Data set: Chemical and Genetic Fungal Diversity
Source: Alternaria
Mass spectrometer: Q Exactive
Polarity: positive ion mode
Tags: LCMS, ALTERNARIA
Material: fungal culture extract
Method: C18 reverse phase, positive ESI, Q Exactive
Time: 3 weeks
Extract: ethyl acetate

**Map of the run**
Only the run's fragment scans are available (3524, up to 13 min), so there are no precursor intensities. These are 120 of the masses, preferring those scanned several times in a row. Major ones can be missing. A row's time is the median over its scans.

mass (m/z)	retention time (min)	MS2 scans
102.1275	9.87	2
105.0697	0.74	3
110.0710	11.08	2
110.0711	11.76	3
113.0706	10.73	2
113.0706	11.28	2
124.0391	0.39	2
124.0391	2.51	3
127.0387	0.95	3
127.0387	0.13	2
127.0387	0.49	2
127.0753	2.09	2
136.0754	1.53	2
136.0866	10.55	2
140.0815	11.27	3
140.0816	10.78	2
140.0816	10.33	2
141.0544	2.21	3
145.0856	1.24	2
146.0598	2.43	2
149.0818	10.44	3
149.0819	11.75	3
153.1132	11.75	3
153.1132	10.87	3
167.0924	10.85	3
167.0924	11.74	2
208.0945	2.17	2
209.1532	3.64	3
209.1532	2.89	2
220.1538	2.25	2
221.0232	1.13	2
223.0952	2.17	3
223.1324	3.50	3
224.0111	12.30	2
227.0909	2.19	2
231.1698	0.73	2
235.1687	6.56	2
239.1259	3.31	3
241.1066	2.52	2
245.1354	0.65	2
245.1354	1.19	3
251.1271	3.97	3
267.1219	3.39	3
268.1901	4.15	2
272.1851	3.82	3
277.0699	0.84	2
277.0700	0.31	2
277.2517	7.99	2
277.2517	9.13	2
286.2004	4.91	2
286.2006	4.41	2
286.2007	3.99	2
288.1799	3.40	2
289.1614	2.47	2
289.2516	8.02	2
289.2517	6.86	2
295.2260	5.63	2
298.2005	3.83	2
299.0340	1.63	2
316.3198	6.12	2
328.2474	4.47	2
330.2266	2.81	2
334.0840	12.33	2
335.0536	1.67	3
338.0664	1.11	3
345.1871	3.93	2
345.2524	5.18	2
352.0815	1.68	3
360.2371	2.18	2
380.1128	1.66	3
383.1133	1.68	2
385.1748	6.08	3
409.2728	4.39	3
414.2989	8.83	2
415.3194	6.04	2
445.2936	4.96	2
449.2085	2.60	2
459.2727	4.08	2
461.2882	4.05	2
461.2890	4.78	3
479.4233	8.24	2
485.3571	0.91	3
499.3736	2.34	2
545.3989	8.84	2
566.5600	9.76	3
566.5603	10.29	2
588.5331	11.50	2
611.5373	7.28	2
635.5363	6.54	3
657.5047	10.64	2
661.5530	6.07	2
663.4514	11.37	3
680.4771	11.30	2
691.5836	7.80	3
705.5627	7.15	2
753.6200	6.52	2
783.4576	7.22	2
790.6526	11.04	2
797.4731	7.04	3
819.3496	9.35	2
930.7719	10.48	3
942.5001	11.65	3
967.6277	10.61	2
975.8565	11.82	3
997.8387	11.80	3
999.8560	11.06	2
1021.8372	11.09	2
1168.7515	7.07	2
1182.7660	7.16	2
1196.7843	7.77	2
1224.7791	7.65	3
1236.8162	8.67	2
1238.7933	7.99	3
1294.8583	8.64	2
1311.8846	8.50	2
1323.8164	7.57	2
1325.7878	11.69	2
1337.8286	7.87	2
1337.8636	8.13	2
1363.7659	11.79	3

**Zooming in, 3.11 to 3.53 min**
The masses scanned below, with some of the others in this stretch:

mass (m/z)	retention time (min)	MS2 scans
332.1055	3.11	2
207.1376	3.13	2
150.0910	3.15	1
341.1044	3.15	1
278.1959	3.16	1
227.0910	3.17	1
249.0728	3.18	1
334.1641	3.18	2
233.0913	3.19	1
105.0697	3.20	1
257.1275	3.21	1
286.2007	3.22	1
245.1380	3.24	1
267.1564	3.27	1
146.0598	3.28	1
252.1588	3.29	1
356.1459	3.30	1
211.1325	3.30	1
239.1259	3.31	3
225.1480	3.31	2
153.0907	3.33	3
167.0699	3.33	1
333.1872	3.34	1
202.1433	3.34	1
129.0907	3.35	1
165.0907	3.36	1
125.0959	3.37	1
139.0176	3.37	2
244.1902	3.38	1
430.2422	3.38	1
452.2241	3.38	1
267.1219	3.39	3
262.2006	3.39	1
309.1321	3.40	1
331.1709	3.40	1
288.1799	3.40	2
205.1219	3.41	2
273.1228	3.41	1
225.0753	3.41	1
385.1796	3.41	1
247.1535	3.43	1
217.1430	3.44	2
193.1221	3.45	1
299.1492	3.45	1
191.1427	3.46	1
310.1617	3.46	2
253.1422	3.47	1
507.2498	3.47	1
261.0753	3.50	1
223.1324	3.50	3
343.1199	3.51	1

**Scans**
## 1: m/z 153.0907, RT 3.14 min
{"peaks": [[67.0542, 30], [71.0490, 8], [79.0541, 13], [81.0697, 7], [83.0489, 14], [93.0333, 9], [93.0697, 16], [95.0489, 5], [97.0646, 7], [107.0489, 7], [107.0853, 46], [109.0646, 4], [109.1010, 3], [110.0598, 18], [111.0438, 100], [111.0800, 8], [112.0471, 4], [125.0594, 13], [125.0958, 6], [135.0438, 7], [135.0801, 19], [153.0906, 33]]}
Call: Composition C9H13O2+; not identified further. Confidence 1.00.

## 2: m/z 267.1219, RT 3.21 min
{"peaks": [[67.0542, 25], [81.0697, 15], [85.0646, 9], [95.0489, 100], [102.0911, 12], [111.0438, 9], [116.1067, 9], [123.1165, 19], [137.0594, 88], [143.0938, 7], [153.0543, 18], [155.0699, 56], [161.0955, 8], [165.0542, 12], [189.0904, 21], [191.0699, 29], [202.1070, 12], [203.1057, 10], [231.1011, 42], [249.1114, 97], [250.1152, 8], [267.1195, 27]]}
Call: Composition C14H19O5+; not identified further. Confidence 1.00.

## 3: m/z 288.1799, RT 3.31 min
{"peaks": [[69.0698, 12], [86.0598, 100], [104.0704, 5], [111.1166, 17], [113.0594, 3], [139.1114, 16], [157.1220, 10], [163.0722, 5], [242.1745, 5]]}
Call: Ion C14H26NO5+, likely [M+H]+ of C14H25NO5; structure open. Confidence 0.99. Class: Carboxylic acids and derivatives.

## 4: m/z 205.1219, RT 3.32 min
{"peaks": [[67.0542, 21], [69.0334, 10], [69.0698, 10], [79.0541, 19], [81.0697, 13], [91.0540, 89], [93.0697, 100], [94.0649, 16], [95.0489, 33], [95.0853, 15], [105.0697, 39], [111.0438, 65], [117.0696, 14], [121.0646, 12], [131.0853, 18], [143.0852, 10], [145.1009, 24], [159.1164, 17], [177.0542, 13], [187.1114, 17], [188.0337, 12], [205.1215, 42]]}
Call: Composition C13H17O2+; not identified further. Confidence 1.00.

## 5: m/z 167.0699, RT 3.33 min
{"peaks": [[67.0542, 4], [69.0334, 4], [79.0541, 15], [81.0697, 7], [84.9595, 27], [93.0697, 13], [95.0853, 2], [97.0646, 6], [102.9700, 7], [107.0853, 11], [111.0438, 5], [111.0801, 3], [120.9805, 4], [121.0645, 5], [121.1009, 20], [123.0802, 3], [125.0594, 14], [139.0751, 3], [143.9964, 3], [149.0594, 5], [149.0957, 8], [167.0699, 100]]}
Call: Mass differences fit H2O to 149.0594, C2H2O to 125.0594, C2H2O3 to 93.0697, C3H2O3 to 81.0697. Ion C9H11O3+, likely [M+H]+ of C9H10O3; structure open. Confidence 0.73.

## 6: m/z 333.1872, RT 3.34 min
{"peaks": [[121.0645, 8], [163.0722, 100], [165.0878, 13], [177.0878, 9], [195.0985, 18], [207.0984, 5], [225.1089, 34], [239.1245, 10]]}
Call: Ion C12H25N6O5+, likely [M+H]+ of C12H24N6O5; structure open. Confidence 0.98.
Possible structures for C12H24N6O5 [M+H]+ (probability):
  COCN(COC)c1nc(NCO)nc(N(COC)COC)n1: 0.47
  COCNc1nc(N(CO)COC)nc(N(COC)COC)n1: 0.30
  not listed: 0.23

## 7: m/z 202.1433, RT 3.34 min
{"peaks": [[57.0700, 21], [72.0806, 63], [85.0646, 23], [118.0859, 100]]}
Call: Ion C10H20NO3+, likely [M+H]+ of C10H19NO3; structure open. Confidence 0.98. Class: Carboxylic acids and derivatives.
Possible structures for C10H19NO3 [M+H]+ (probability):
  3-methyl-2-(2-methylbutanoylamino)butanoic acid, CCC(C)C(=O)NC(C(=O)O)C(C)C (in silico): 0.07
  CC(C)CC(=O)NC(C(=O)O)C(C)C: 0.04
  not listed: 0.89

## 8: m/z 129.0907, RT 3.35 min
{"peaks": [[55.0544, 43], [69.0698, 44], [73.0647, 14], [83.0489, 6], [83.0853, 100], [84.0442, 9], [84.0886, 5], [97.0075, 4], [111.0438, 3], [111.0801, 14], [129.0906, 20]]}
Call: Composition C7H13O2+; not identified further. Confidence 1.00.

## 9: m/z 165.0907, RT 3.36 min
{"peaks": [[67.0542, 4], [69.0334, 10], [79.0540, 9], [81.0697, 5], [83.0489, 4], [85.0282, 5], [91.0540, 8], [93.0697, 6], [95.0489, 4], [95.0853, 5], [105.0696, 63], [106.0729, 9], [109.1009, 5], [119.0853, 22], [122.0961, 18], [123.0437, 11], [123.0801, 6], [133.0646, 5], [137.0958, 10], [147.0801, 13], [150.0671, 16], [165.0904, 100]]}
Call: Composition C10H13O2+; not identified further. May be an in-source fragment. Confidence 0.99.

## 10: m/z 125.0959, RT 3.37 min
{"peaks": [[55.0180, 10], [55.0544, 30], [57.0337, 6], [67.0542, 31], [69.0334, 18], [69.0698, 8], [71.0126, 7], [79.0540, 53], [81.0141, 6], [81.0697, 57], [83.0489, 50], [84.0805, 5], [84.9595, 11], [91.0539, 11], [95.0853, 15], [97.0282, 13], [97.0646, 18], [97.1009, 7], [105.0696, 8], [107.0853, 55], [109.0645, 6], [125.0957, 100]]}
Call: Fragment formulas: 107.0853 C8H11+, 83.0489 C5H7O+, 81.0697 C6H9+, 79.0540 C6H7+, 67.0542 C5H7+, 55.0544 C4H7+. Composition C8H13O+; not identified further. Confidence 1.00.

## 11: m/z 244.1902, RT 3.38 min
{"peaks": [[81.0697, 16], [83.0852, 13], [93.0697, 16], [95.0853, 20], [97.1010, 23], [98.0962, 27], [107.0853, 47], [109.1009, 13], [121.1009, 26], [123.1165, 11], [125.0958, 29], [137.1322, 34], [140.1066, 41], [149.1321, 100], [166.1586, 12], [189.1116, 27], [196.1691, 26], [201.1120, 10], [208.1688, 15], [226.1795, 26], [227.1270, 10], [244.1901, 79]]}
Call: Composition C13H26NO3+; not identified further. Confidence 0.99.

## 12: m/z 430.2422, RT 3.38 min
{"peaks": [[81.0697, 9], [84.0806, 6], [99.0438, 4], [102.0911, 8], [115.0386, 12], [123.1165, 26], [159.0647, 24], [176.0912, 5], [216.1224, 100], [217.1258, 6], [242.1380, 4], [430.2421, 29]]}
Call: Peaks explained: 216.1224 C10H18NO4+, 159.0647 C7H11O4+, 115.0386 C5H7O3+, 102.0911 C5H12NO+, 84.0806 C5H10N+, 81.0697 C6H9+. [M+H]+ of C21H35NO8, probably COC(=O)CCC(=O)OCCN1C(C)(C)CC(OC(=O)CCC(=O)OC)CC1(C)C. Confidence 0.78. Class: Carboxylic acids and derivatives.
Possible structures for C21H35NO8 [M+H]+ (probability):
  COC(=O)CCC(=O)OCCN1C(C)(C)CC(OC(=O)CCC(=O)OC)CC1(C)C: 0.78
  not listed: 0.22

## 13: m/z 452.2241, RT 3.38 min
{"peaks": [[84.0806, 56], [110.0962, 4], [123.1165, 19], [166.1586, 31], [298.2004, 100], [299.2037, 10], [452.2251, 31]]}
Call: Elutes with scan 12, and the two masses fit one molecule, C21H35NO8, as [M+H]+ there and [M+Na]+ here. Tentatively COC(=O)CCC(=O)OCCN1C(C)(C)CC(OC(=O)CCC(=O)OC)CC1(C)C (C21H35NO8, [M+Na]+). Confidence 0.52.
Possible structures for C21H35NO8 [M+Na]+ (probability):
  COC(=O)CCC(=O)OCCN1C(C)(C)CC(OC(=O)CCC(=O)OC)CC1(C)C: 0.52
  not listed: 0.48

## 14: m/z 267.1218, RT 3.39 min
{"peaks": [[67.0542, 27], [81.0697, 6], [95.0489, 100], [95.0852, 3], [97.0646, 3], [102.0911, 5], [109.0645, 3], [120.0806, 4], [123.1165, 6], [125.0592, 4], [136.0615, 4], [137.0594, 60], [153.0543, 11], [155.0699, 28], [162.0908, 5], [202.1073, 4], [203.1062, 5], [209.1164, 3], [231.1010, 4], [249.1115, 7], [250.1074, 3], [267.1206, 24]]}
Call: Peaks explained: 249.1115 C14H17O4+, 155.0699 C8H11O3+, 153.0543 C8H9O3+, 137.0594 C8H9O2+, 95.0489 C6H7O+, 67.0542 C5H7+. Composition C14H19O5+; not identified further. Confidence 1.00.

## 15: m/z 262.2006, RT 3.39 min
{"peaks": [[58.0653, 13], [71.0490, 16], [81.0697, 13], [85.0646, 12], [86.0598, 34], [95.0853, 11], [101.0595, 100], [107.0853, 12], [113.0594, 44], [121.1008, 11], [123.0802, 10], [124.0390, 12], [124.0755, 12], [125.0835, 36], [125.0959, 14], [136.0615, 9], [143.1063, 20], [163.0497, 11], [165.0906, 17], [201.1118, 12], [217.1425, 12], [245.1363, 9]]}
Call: Composition C13H28NO4+; not identified further. Confidence 0.97.

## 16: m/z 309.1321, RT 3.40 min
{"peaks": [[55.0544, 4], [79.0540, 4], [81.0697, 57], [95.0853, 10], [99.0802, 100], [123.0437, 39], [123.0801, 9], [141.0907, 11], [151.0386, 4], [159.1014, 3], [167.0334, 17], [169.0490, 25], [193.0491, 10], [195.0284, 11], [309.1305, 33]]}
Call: Fragment formulas: 195.0284 C9H7O5+, 169.0490 C8H9O4+, 167.0334 C8H7O4+, 123.0437 C7H7O2+, 99.0802 C6H11O+, 81.0697 C6H9+. Tentatively 11-Hydroxycurvularin, CC1CCCC(O)CC(=O)c2c(O)cc(O)cc2CC(=O)O1 (C16H20O6, [M+H]+). Confidence 0.68.
Possible structures for C16H20O6 [M+H]+ (probability):
  11-Hydroxycurvularin, CC1CCCC(O)CC(=O)c2c(O)cc(O)cc2CC(=O)O1: 0.68
  Curvulone C, CC1CCCC(CC(=O)c2c(O)cc(O)cc2CC(=O)O)O1: 0.09
  Sumalactone D, CC(O)C1CCCCC(=O)c2c(O)cc(O)cc2CC(=O)O1: 0.04
  not listed: 0.19

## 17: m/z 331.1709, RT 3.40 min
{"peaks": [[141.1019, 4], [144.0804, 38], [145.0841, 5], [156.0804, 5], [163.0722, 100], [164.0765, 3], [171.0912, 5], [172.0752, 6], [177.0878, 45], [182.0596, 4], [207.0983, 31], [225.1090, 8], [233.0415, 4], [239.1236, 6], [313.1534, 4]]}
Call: Ion formula probably C12H23N6O5+. Confidence 0.78.
Possible structures (probability):
  COCN(COC)c1nc(NC=O)nc(N(COC)COC)n1 as [M+H]+: 0.08
  COCN(CO)c1nc(N(CO)COC)nc(N(CO)COC)n1 as [M+H-H2O]+: 0.06
  COCN(CO)c1nc(N(CO)CO)nc(N(COC)COC)n1 as [M+H-H2O]+: 0.03
  not listed: 0.83

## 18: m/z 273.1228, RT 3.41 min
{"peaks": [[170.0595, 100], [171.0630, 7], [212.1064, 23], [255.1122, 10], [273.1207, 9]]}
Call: Ion C15H17N2O3+, likely [M+H]+ of C15H16N2O3; structure open. Confidence 0.71.
Possible structures for C15H16N2O3 [M+H]+ (probability):
  Cyclopiamide G, CC1(C)NC(=O)C2C1Cc1cccc3c1C2(O)C(=O)N3: 0.07
  O=C(O)CCCNC(=O)C=Cc1c[nH]c2ccccc12 (in silico): 0.04
  not listed: 0.89

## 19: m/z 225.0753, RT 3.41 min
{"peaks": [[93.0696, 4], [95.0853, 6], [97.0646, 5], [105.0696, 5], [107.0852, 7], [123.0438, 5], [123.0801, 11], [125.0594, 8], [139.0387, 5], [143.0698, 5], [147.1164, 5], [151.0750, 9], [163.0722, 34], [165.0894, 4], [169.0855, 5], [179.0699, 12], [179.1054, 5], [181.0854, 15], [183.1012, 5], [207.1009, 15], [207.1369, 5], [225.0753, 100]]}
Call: Mass differences fit CO2 to 181.0854, CH2O2 to 179.0699, C2H2O3 to 151.0750. Composition C11H13O5+; not identified further. Confidence 0.96.
Possible structures for C11H12O5 [M+H]+ (probability):
  Spiromassaritone, C=C1OC(=O)C23C(O)C(=O)CC(OC12)C3C: 0.12
  3-[4-[(E)-but-1-enyl]-2,5-dioxofuran-3-yl]propanoic acid, CCC=CC1=C(CCC(=O)O)C(=O)OC1=O: 0.06
  Convolvulopyrone, COc1cc(C=C(C)C(=O)O)oc(=O)c1C: 0.05
  not listed: 0.77

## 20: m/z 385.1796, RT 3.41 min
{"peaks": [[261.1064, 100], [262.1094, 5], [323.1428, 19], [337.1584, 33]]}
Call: Ion formula probably C13H26N6NaO6+. Confidence 0.67.
Possible structures for C13H26N6O6 [M+Na]+ (probability):
  COCN(COC)c1nc(N(CO)CO)nc(N(COC)COC)n1: 0.32
  COCN(CO)c1nc(N(CO)COC)nc(N(COC)COC)n1: 0.12
  not listed: 0.56

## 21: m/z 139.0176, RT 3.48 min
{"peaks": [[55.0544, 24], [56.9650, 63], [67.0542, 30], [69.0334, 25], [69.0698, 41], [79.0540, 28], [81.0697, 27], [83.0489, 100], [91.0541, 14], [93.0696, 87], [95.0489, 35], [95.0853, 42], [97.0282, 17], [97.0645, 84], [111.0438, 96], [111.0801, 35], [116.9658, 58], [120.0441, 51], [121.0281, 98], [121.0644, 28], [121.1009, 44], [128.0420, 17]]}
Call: Low-mass fragments fit 55.0544 C4H7+.

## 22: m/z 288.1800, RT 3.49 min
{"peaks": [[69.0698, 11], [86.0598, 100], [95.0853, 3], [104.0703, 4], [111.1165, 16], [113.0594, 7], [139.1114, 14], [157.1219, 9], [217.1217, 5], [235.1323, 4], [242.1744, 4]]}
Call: Fragment formulas: 242.1744 C13H24NO3+, 139.1114 C9H15O+, 111.1165 C8H15+, 104.0703 C4H10NO2+, 86.0598 C4H8NO+, 69.0698 C5H9+. Level 3: related to the [M+H]+ ion of 3-hydroxynonanoyl GABA, CCCCCCC(O)CC(=O)NCCCC(=O)O, with +CO (+27.9949 Da). So [M+H]+ of C14H25NO5. The link is tentative.

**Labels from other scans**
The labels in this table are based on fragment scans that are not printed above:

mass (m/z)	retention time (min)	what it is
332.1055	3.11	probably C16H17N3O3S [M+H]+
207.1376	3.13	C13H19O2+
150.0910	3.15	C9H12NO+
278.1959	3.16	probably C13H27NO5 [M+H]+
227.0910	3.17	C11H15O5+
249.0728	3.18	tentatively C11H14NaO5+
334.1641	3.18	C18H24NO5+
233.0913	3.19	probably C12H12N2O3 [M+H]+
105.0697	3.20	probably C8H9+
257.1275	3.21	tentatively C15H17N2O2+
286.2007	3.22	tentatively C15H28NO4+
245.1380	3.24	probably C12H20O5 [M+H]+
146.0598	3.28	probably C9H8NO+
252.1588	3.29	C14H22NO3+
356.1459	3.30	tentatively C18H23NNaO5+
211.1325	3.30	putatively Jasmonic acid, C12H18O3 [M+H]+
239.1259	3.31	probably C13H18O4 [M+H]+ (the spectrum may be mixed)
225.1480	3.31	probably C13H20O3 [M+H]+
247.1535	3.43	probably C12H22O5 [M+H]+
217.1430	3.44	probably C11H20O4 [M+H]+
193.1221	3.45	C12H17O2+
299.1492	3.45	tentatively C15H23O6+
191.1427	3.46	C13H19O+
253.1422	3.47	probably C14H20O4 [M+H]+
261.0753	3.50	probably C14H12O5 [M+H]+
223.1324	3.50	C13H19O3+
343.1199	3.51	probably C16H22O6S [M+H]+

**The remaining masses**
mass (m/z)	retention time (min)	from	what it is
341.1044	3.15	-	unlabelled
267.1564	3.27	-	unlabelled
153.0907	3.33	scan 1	C9H13O2+
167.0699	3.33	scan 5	probably C9H10O3 [M+H]+
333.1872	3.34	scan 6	probably C12H24N6O5 [M+H]+
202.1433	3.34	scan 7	probably C10H19NO3 [M+H]+
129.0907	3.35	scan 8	C7H13O2+
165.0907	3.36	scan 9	C10H13O2+
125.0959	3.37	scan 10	C8H13O+
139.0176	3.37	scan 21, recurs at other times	unlabelled (perhaps background, or a peak's tail)
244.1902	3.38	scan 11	C13H26NO3+
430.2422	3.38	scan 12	likely COC(=O)CCC(=O)OCCN1C(C)(C)CC(OC(=O)CCC(=O)OC)CC1(C)C, C21H35NO8 [M+H]+, usually a lab contaminant
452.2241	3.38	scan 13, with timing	probably [M+Na]+ of the molecule that gives 430.2422 (C21H35NO8), usually a lab contaminant
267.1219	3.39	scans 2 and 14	C14H19O5+
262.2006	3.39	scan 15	C13H28NO4+
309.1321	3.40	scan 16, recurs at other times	tentatively 11-Hydroxycurvularin, C16H20O6 [M+H]+ (perhaps background, or a peak's tail)
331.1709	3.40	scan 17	tentatively C12H23N6O5+
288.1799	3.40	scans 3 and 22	probably C14H25NO5 [M+H]+
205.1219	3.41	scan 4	C13H17O2+
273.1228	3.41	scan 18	probably C15H16N2O3 [M+H]+
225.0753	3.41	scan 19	C11H13O5+
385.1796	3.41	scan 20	tentatively C13H26N6NaO6+
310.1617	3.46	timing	probably [M+Na]+ of the molecule that gives 288.1799 (C14H25NO5)
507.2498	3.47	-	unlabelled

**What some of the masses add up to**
- At 3.38 min, 2 masses probably come from one molecule, likely COC(=O)CCC(=O)OCCN1C(C)(C)CC(OC(=O)CCC(=O)OC)CC1(C)C (C21H35NO8), usually a lab contaminant: 430.2422 [M+H]+ and 452.2241 [M+Na]+.
- At 3.40 min, 2 masses probably come from one molecule, C14H25NO5: 288.1799 [M+H]+ and 310.1617 [M+Na]+.